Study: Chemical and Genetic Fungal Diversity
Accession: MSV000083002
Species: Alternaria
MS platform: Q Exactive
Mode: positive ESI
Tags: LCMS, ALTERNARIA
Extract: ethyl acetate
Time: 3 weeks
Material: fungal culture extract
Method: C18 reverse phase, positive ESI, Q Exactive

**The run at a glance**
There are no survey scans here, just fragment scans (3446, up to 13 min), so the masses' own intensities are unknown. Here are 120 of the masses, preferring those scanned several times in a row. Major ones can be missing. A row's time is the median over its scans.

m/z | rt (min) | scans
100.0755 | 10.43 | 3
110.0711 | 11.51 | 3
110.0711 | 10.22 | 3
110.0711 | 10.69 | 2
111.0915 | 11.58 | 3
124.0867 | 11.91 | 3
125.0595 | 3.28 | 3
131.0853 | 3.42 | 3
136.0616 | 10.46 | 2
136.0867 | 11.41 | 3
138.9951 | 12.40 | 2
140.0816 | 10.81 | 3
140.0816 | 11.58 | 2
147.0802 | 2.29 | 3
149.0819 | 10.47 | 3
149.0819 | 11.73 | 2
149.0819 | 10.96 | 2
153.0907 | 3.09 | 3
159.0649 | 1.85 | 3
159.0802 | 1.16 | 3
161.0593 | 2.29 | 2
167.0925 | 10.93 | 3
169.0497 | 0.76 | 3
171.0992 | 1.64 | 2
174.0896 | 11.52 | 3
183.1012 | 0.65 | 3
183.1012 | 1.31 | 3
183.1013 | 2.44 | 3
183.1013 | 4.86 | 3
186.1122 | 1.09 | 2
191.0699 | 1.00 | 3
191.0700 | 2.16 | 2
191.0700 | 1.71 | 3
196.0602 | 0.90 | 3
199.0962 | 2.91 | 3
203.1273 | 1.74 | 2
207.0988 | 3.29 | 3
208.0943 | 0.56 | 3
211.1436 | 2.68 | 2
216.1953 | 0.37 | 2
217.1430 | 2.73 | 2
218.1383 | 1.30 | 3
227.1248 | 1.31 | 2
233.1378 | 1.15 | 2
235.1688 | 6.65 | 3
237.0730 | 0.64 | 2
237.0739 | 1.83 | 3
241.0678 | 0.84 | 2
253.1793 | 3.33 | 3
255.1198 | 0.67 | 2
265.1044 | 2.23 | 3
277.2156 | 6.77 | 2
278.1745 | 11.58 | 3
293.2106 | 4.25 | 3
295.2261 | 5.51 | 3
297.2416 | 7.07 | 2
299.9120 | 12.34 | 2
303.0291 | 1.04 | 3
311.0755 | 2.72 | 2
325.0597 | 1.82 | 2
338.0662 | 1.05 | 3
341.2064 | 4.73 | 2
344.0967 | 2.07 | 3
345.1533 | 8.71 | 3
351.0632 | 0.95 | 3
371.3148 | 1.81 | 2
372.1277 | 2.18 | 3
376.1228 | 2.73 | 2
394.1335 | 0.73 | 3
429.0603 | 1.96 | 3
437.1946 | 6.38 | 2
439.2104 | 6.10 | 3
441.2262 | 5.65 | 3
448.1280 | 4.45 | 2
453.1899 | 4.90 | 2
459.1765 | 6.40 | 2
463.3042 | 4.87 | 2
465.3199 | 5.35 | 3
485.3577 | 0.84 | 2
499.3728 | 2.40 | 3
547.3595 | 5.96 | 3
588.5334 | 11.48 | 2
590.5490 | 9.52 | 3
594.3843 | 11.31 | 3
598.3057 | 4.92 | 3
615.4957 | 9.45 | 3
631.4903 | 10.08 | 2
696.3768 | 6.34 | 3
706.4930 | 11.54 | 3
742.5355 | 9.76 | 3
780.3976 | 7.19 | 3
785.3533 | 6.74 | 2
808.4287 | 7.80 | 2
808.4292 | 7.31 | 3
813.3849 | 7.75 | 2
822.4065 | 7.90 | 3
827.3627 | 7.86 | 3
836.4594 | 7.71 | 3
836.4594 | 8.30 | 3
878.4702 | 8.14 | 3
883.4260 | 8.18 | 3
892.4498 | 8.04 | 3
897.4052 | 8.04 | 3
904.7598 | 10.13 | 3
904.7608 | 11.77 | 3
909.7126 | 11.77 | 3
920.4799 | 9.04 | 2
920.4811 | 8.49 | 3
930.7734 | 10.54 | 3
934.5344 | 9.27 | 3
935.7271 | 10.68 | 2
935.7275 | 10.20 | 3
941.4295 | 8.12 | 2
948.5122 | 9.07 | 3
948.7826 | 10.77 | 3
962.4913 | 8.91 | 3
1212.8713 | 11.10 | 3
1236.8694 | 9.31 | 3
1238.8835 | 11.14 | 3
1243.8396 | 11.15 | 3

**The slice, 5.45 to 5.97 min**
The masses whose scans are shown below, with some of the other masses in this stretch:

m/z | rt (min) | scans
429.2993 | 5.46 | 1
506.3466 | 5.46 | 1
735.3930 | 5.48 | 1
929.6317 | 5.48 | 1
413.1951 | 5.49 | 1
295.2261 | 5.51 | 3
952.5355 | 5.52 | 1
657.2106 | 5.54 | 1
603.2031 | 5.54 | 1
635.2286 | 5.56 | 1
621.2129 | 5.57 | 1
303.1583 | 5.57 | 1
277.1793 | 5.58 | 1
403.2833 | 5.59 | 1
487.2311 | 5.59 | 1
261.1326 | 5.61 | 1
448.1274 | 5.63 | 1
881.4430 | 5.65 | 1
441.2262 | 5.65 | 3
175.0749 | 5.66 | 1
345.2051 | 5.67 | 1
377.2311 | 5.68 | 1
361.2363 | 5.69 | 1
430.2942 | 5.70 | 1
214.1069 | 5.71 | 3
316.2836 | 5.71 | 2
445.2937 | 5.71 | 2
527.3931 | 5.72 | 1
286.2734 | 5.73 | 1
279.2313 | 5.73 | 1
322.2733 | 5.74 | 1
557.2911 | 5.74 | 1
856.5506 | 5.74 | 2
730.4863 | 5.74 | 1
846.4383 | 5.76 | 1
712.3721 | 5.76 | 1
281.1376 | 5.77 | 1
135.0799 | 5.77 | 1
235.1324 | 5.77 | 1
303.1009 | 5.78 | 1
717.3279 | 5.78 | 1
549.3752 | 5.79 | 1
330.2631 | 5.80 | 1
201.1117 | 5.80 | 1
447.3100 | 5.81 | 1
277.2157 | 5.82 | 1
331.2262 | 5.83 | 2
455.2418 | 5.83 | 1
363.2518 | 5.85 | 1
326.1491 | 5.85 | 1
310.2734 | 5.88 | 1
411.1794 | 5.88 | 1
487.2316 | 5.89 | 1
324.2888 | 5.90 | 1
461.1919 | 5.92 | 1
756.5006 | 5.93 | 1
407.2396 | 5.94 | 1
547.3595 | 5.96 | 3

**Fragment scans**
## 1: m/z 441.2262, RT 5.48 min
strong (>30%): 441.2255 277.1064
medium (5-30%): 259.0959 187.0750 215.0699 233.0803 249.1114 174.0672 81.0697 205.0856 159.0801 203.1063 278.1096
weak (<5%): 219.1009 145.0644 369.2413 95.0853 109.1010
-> Composition C26H33O6+; not identified further.
Peaks: 81.0697 = C6H9+ | 95.0853 = C7H11+ | 109.1010 = C8H13+ | 145.0644 = C10H9O+ | 159.0801 = C11H11O+ | 174.0672 = C11H10O2+• | 187.0750 = C12H11O2+ | 203.1063 = C13H15O2+ | 205.0856 = C12H13O3+ | 215.0699 = C13H11O3+ | 219.1009 = C13H15O3+ | 233.0803 = C13H13O4+ | 249.1114 = C14H17O4+ | 259.0959 = C15H15O4+ | 277.1064 = C15H17O5+ | 369.2413 = C24H33O3+ loss of C2O3 | 441.2255 = C26H33O6+ precursor

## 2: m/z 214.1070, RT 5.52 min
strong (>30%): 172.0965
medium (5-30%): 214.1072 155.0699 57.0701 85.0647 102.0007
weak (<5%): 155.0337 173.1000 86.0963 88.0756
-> Composition C10H16NO4+; not identified further.
Peaks: 57.0701 = C4H9+ | 85.0647 = C5H9O+ | 86.0963 = C5H12N+ | 155.0337 = C7H7O4+ loss of C3H9N | 155.0699 = C8H11O3+ loss of C2H5NO | 172.0965 = C8H14NO3+ loss of C2H2O | 214.1072 = C10H16NO4+ precursor

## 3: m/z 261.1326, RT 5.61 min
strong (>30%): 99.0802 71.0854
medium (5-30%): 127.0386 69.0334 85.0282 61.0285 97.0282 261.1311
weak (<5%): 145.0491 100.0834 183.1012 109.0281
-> Composition C12H21O6+; not identified further.
Peaks: 61.0285 = C2H5O2+ | 69.0334 = C4H5O+ | 71.0854 = C5H11+ | 85.0282 = C4H5O2+ | 97.0282 = C5H5O2+ | 99.0802 = C6H11O+ | 127.0386 = C6H7O3+ | 261.1311 = C12H21O6+ precursor

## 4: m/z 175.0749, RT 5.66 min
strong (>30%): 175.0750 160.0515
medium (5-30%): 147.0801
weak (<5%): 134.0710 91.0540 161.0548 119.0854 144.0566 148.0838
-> Composition C11H11O2+; not identified further.
Peaks: 91.0540 = C7H7+ loss of C4H4O2 | 119.0854 = C9H11+ loss of C2O2 | 147.0801 = C10H11O+ loss of CO | 160.0515 = C10H8O2+• | 175.0750 = C11H11O2+ precursor

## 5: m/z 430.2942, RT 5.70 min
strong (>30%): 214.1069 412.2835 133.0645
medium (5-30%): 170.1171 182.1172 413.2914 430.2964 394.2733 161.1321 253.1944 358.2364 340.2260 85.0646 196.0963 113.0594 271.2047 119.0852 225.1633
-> Level 3: C26H39NO4 | [M+H]+ | CCC(C)c1c(O)c(C(=O)C2C3C(C)CC(C)CC3C=CC2C2(C)OC2C)c(O)n1C or isomer.
Peaks: 119.0852 = C9H11+ | 161.1321 = C12H17+ | 170.1171 = C9H16NO2+ | 182.1172 = C10H16NO2+ | 196.0963 = C10H14NO3+ | 214.1069 = C10H16NO4+ | 225.1633 = C17H21+ | 340.2260 = C22H30NO2+ loss of C4H10O2 | 358.2364 = C22H32NO3+ loss of C4H8O | 394.2733 = C26H36NO2+ loss of 2 H2O | 412.2835 = C26H38NO3+ loss of H2O | 430.2964 = C26H40NO4+ precursor

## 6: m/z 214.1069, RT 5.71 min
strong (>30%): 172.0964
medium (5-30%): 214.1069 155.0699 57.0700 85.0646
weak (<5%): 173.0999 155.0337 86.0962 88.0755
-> Composition C10H16NO4+; not identified further.
Peaks: 57.0700 = C4H9+ | 85.0646 = C5H9O+ | 86.0962 = C5H12N+ | 155.0337 = C7H7O4+ loss of C3H9N | 155.0699 = C8H11O3+ loss of C2H5NO | 172.0964 = C8H14NO3+ loss of C2H2O | 214.1069 = C10H16NO4+ precursor

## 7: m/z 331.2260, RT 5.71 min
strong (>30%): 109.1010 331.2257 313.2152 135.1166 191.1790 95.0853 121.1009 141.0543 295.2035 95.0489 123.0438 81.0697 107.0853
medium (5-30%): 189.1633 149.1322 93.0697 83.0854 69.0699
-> Composition C21H31O3+; not identified further. Class: Prenol lipids.
Peaks: 69.0699 = C5H9+ | 81.0697 = C6H9+ | 83.0854 = C6H11+ | 93.0697 = C7H9+ | 95.0489 = C6H7O+ | 95.0853 = C7H11+ | 107.0853 = C8H11+ | 109.1010 = C8H13+ | 121.1009 = C9H13+ | 123.0438 = C7H7O2+ | 135.1166 = C10H15+ | 141.0543 = C7H9O3+ | 149.1322 = C11H17+ | 189.1633 = C14H21+ | 191.1790 = C14H23+ | 313.2152 = C21H29O2+ loss of H2O | 331.2257 = C21H31O3+ precursor

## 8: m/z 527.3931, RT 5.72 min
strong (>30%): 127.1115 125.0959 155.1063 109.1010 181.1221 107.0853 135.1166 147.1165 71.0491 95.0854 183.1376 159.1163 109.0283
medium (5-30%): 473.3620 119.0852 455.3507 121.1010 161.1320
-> Ion C30H55O7+, likely [M+H]+ of C30H54O7; structure open. Class: Prenol lipids.
Peaks: 71.0491 = C4H7O+ | 95.0854 = C7H11+ | 107.0853 = C8H11+ | 109.0283 = C6H5O2+ | 109.1010 = C8H13+ | 119.0852 = C9H11+ | 121.1010 = C9H13+ | 125.0959 = C8H13O+ | 127.1115 = C8H15O+ | 135.1166 = C10H15+ | 147.1165 = C11H15+ | 155.1063 = C9H15O2+ | 159.1163 = C12H15+ | 161.1320 = C12H17+ | 181.1221 = C11H17O2+ | 183.1376 = C11H19O2+ | 455.3507 = C30H47O3+ | 473.3620 = C30H49O4+ loss of 3 H2O

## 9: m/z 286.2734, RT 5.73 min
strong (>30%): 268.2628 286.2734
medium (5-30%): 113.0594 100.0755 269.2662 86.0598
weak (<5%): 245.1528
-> Ion C17H36NO2+, likely [M+H]+ of C17H35NO2; structure open.
Peaks: 86.0598 = C4H8NO+ | 100.0755 = C5H10NO+ | 113.0594 = C6H9O2+ | 268.2628 = C17H34NO+ loss of H2O | 286.2734 = C17H36NO2+ precursor

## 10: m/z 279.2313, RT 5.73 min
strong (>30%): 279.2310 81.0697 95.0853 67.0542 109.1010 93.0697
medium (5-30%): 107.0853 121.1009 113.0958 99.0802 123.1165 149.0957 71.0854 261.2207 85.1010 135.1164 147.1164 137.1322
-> Composition C18H31O2+; not identified further. Class: Fatty Acyls.
Peaks: 67.0542 = C5H7+ | 71.0854 = C5H11+ | 81.0697 = C6H9+ | 85.1010 = C6H13+ | 93.0697 = C7H9+ | 95.0853 = C7H11+ | 99.0802 = C6H11O+ | 107.0853 = C8H11+ | 109.1010 = C8H13+ | 113.0958 = C7H13O+ | 121.1009 = C9H13+ | 123.1165 = C9H15+ | 135.1164 = C10H15+ | 137.1322 = C10H17+ | 147.1164 = C11H15+ | 149.0957 = C10H13O+ | 261.2207 = C18H29O+ loss of H2O | 279.2310 = C18H31O2+ precursor

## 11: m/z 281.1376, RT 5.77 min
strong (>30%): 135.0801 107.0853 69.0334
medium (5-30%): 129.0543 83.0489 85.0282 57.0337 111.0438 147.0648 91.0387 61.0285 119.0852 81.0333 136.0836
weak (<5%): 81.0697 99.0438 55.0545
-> Composition C15H21O5+; not identified further.
Peaks: 57.0337 = C3H5O+ | 61.0285 = C2H5O2+ | 69.0334 = C4H5O+ | 81.0333 = C5H5O+ | 81.0697 = C6H9+ | 83.0489 = C5H7O+ | 85.0282 = C4H5O2+ | 91.0387 = C3H7O3+ | 107.0853 = C8H11+ | 111.0438 = C6H7O2+ | 119.0852 = C9H11+ | 129.0543 = C6H9O3+ | 135.0801 = C9H11O+ | 147.0648 = C6H11O4+
Candidates for C15H22O6 [M+H-H2O]+, with the chance of each: 0.27 Cc1ccc(C2OC(CO)C(O)C(C(O)CO)O2)cc1C | 0.09 Cc1ccc(C2OCC(O)C(C(O)C(O)CO)O2)cc1C | 0.07 Cc1ccc(C2OCC(O)C(C(O)C(O)CO)O2)c(C)c1 | 0.57 something else

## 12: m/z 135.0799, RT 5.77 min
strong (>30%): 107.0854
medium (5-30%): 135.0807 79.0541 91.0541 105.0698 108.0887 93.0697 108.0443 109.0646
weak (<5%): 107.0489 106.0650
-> Composition C9H11O+; not identified further. Class: Benzene and substituted derivatives.
Peaks: 79.0541 = C6H7+ loss of C3H4O | 91.0541 = C7H7+ loss of C2H4O | 93.0697 = C7H9+ loss of C2H2O | 105.0698 = C8H9+ loss of CH2O | 107.0489 = C7H7O+ loss of C2H4 | 107.0854 = C8H11+ loss of CO | 109.0646 = C7H9O+ loss of C2H2 | 135.0807 = C9H11O+ precursor

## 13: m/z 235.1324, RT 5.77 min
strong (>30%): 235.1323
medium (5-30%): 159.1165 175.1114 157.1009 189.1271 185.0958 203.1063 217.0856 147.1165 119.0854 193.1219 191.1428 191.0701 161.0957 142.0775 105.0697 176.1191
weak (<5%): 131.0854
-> Composition C14H19O3+; not identified further. Class: Pyrans.
Peaks: 105.0697 = C8H9+ | 119.0854 = C9H11+ | 131.0854 = C10H11+ | 142.0775 = C11H10+• | 147.1165 = C11H15+ loss of C3H4O3 | 157.1009 = C12H13+ loss of C2H6O3 | 159.1165 = C12H15+ loss of C2H4O3 | 161.0957 = C11H13O+ loss of C3H6O2 | 175.1114 = C12H15O+ loss of C2H4O2 | 176.1191 = C12H16O+• | 185.0958 = C13H13O+ | 189.1271 = C13H17O+ loss of CH2O2 | 191.0701 = C11H11O3+ loss of C3H8 | 191.1428 = C13H19O+ loss of CO2 | 193.1219 = C12H17O2+ loss of C2H2O | 203.1063 = C13H15O2+ loss of CH4O | 235.1323 = C14H19O3+ precursor

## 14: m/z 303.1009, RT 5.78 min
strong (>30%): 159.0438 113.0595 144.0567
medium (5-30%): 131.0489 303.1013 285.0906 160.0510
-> Composition C20H15O3+; not identified further.
Peaks: 131.0489 = C9H7O+ | 144.0567 = C10H8O+• | 159.0438 = C10H7O2+ | 160.0510 = C10H8O2+• | 285.0906 = C20H13O2+ loss of H2O | 303.1013 = C20H15O3+ precursor

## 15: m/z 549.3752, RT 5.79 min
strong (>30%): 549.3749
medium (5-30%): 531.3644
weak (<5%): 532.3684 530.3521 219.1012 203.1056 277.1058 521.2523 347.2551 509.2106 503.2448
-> Elutes with scan 8, and together they fit one molecule, C30H54O7, as [M+H]+ there and [M+Na]+ here. So this ion is probably C30H54NaO7+.
Peaks: 203.1056 = C13H15O2+ | 219.1012 = C13H15O3+ | 531.3644 = C30H52NaO6+ loss of H2O | 549.3749 = C30H54NaO7+ precursor

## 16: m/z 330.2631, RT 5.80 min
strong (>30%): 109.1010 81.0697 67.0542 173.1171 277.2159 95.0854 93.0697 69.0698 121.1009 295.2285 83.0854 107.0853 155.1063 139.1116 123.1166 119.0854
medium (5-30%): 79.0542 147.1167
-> Composition C18H36NO4+; not identified further.
Peaks: 67.0542 = C5H7+ | 69.0698 = C5H9+ | 79.0542 = C6H7+ | 81.0697 = C6H9+ | 83.0854 = C6H11+ | 93.0697 = C7H9+ | 95.0854 = C7H11+ | 107.0853 = C8H11+ | 109.1010 = C8H13+ | 119.0854 = C9H11+ | 121.1009 = C9H13+ | 123.1166 = C9H15+ | 139.1116 = C9H15O+ | 147.1167 = C11H15+ | 155.1063 = C9H15O2+ | 173.1171 = C9H17O3+ | 277.2159 = C18H29O2+ loss of 2 H2O + NH3

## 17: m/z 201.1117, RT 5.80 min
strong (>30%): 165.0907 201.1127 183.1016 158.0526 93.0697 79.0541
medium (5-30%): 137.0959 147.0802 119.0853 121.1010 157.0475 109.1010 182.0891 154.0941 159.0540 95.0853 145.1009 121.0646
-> Ion C10H17O4+, likely [M+H]+ of C10H16O4; structure open.
Peaks: 79.0541 = C6H7+ | 93.0697 = C7H9+ | 95.0853 = C7H11+ | 109.1010 = C8H13+ loss of C2H4O4 | 119.0853 = C9H11+ | 121.0646 = C8H9O+ | 121.1010 = C9H13+ loss of CH4O4 | 137.0959 = C9H13O+ loss of CH2O2 + H2O | 147.0802 = C10H11O+ loss of 3 H2O | 165.0907 = C10H13O2+ loss of 2 H2O | 183.1016 = C10H15O3+ loss of H2O | 201.1127 = C10H17O4+ precursor

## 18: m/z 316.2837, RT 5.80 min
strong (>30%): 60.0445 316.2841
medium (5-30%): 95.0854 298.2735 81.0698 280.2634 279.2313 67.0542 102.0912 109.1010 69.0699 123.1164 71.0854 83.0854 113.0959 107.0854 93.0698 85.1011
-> Composition C18H38NO3+; not identified further.
Peaks: 60.0445 = C2H6NO+ | 67.0542 = C5H7+ | 69.0699 = C5H9+ | 71.0854 = C5H11+ | 81.0698 = C6H9+ | 83.0854 = C6H11+ | 85.1011 = C6H13+ | 93.0698 = C7H9+ | 95.0854 = C7H11+ | 102.0912 = C5H12NO+ | 107.0854 = C8H11+ | 109.1010 = C8H13+ | 113.0959 = C7H13O+ | 123.1164 = C9H15+ | 280.2634 = C18H34NO+ loss of 2 H2O | 298.2735 = C18H36NO2+ loss of H2O | 316.2841 = C18H38NO3+ precursor

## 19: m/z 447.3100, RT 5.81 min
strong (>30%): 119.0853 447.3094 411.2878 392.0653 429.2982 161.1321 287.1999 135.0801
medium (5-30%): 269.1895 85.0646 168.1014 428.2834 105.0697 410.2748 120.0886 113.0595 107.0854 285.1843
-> Composition C27H43O5+; not identified further. Class: Steroids and steroid derivatives.
Peaks: 85.0646 = C5H9O+ | 105.0697 = C8H9+ | 107.0854 = C8H11+ | 113.0595 = C6H9O2+ | 119.0853 = C9H11+ | 135.0801 = C9H11O+ | 161.1321 = C12H17+ | 269.1895 = C19H25O+ | 285.1843 = C19H25O2+ | 287.1999 = C19H27O2+ | 411.2878 = C27H39O3+ loss of 2 H2O | 429.2982 = C27H41O4+ loss of H2O | 447.3094 = C27H43O5+ precursor

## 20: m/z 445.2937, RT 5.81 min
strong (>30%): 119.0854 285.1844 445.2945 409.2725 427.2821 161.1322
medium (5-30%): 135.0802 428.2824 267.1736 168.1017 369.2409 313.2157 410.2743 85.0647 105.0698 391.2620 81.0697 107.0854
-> Ion formula probably C27H41O5+.
Peaks: 81.0697 = C6H9+ | 85.0647 = C5H9O+ | 105.0698 = C8H9+ | 107.0854 = C8H11+ | 119.0854 = C9H11+ | 135.0802 = C9H11O+ | 161.1322 = C12H17+ | 267.1736 = C19H23O+ | 285.1844 = C19H25O2+ | 313.2157 = C21H29O2+ | 369.2409 = C24H33O3+ loss of C3H8O2 | 391.2620 = C27H35O2+ loss of 3 H2O | 409.2725 = C27H37O3+ loss of 2 H2O | 427.2821 = C27H39O4+ loss of H2O | 445.2945 = C27H41O5+ precursor

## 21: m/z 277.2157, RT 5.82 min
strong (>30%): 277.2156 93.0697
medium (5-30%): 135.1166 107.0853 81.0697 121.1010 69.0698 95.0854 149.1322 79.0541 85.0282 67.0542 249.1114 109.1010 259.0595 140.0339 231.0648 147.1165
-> Composition C18H29O2+; not identified further.
Peaks: 67.0542 = C5H7+ | 69.0698 = C5H9+ | 79.0541 = C6H7+ | 81.0697 = C6H9+ | 85.0282 = C4H5O2+ | 93.0697 = C7H9+ | 95.0854 = C7H11+ | 107.0853 = C8H11+ | 109.1010 = C8H13+ | 121.1010 = C9H13+ | 135.1166 = C10H15+ | 147.1165 = C11H15+ | 149.1322 = C11H17+ | 277.2156 = C18H29O2+ precursor

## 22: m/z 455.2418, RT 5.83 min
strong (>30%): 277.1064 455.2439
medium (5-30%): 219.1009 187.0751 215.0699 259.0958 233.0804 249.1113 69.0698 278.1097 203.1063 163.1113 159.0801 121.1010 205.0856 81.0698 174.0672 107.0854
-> Composition C27H35O6+; not identified further.
Peaks: 69.0698 = C5H9+ | 81.0698 = C6H9+ | 107.0854 = C8H11+ | 121.1010 = C9H13+ | 159.0801 = C11H11O+ | 163.1113 = C11H15O+ | 187.0751 = C12H11O2+ | 203.1063 = C13H15O2+ | 205.0856 = C12H13O3+ | 215.0699 = C13H11O3+ | 219.1009 = C13H15O3+ | 233.0804 = C13H13O4+ | 249.1113 = C14H17O4+ | 259.0958 = C15H15O4+ | 277.1064 = C15H17O5+ | 455.2439 = C27H35O6+ precursor

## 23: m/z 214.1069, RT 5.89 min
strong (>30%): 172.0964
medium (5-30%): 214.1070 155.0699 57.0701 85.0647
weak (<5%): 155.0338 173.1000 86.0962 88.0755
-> Composition C10H16NO4+; not identified further.
Peaks: 57.0701 = C4H9+ | 85.0647 = C5H9O+ | 86.0962 = C5H12N+ | 155.0338 = C7H7O4+ loss of C3H9N | 155.0699 = C8H11O3+ loss of C2H5NO | 172.0964 = C8H14NO3+ loss of C2H2O | 214.1070 = C10H16NO4+ precursor

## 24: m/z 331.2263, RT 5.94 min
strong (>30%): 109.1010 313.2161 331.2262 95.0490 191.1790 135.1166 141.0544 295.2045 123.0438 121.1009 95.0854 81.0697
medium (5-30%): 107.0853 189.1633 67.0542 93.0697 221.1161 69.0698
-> Composition C21H31O3+; not identified further. Class: Prenol lipids.
Peaks: 67.0542 = C5H7+ | 69.0698 = C5H9+ | 81.0697 = C6H9+ | 93.0697 = C7H9+ | 95.0490 = C6H7O+ | 95.0854 = C7H11+ | 107.0853 = C8H11+ | 109.1010 = C8H13+ | 121.1009 = C9H13+ | 123.0438 = C7H7O2+ | 135.1166 = C10H15+ | 141.0544 = C7H9O3+ | 189.1633 = C14H21+ | 191.1790 = C14H23+ | 221.1161 = C13H17O3+ | 295.2045 = C21H27O+ loss of 2 H2O | 313.2161 = C21H29O2+ loss of H2O | 331.2262 = C21H31O3+ precursor

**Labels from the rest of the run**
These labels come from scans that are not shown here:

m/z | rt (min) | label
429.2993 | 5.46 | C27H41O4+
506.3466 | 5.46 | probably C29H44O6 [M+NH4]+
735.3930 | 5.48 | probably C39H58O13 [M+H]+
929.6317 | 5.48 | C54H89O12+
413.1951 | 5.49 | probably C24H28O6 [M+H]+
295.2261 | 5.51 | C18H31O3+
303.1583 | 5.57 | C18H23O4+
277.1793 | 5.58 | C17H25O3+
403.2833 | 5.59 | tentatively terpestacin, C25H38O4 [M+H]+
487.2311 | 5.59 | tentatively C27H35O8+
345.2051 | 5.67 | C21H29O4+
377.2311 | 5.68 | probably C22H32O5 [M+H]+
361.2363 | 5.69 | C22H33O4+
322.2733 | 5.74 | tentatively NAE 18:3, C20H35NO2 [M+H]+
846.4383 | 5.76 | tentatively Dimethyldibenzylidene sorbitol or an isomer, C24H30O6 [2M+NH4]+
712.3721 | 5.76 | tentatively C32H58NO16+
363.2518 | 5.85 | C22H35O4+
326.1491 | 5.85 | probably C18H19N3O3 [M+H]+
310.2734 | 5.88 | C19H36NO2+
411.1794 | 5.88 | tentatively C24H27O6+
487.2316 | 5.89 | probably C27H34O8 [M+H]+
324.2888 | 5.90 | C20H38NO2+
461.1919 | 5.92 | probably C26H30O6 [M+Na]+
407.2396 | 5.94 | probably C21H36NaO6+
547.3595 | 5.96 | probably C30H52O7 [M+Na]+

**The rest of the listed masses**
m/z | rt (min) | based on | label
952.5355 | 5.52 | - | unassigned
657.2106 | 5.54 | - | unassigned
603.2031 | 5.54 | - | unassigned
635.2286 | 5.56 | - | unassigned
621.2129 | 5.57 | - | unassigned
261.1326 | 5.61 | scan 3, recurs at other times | C12H21O6+ (perhaps background, or a peak's tail)
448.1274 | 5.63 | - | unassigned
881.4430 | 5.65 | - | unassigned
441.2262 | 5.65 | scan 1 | C26H33O6+
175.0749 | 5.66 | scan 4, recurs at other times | C11H11O2+ (perhaps background, or a peak's tail)
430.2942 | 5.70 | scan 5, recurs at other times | tentatively CCC(C)c1c(O)c(C(=O)C2C3C(C)CC(C)CC3C=CC2C2(C)OC2C)c(O)n1C or an isomer, C26H39NO4 [M+H]+ (perhaps background, or a peak's tail)
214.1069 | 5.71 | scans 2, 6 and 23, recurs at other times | C10H16NO4+ (perhaps background, or a peak's tail)
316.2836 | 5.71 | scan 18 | C18H38NO3+
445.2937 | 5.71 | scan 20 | tentatively C27H41O5+
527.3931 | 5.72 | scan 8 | probably C30H54O7 [M+H]+
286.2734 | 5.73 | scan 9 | probably C17H35NO2 [M+H]+
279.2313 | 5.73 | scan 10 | C18H31O2+
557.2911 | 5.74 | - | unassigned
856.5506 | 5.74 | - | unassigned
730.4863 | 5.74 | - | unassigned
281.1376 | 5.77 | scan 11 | C15H21O5+
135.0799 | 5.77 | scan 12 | C9H11O+
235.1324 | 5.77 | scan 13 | C14H19O3+
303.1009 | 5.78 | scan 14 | C20H15O3+
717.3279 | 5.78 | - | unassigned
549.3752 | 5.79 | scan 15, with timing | probably [M+Na]+ of the molecule that gives 527.3931 (C30H54O7)
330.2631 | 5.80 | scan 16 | C18H36NO4+
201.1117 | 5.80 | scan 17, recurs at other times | probably C10H16O4 [M+H]+ (perhaps background, or a peak's tail)
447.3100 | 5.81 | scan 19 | C27H43O5+
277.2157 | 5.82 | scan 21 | C18H29O2+
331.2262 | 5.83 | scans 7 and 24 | C21H31O3+
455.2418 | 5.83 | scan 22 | C27H35O6+
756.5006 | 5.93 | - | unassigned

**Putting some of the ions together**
- At 5.72 min, 2 masses probably come from one molecule, C30H54O7: 527.3931 [M+H]+ and 549.3752 [M+Na]+.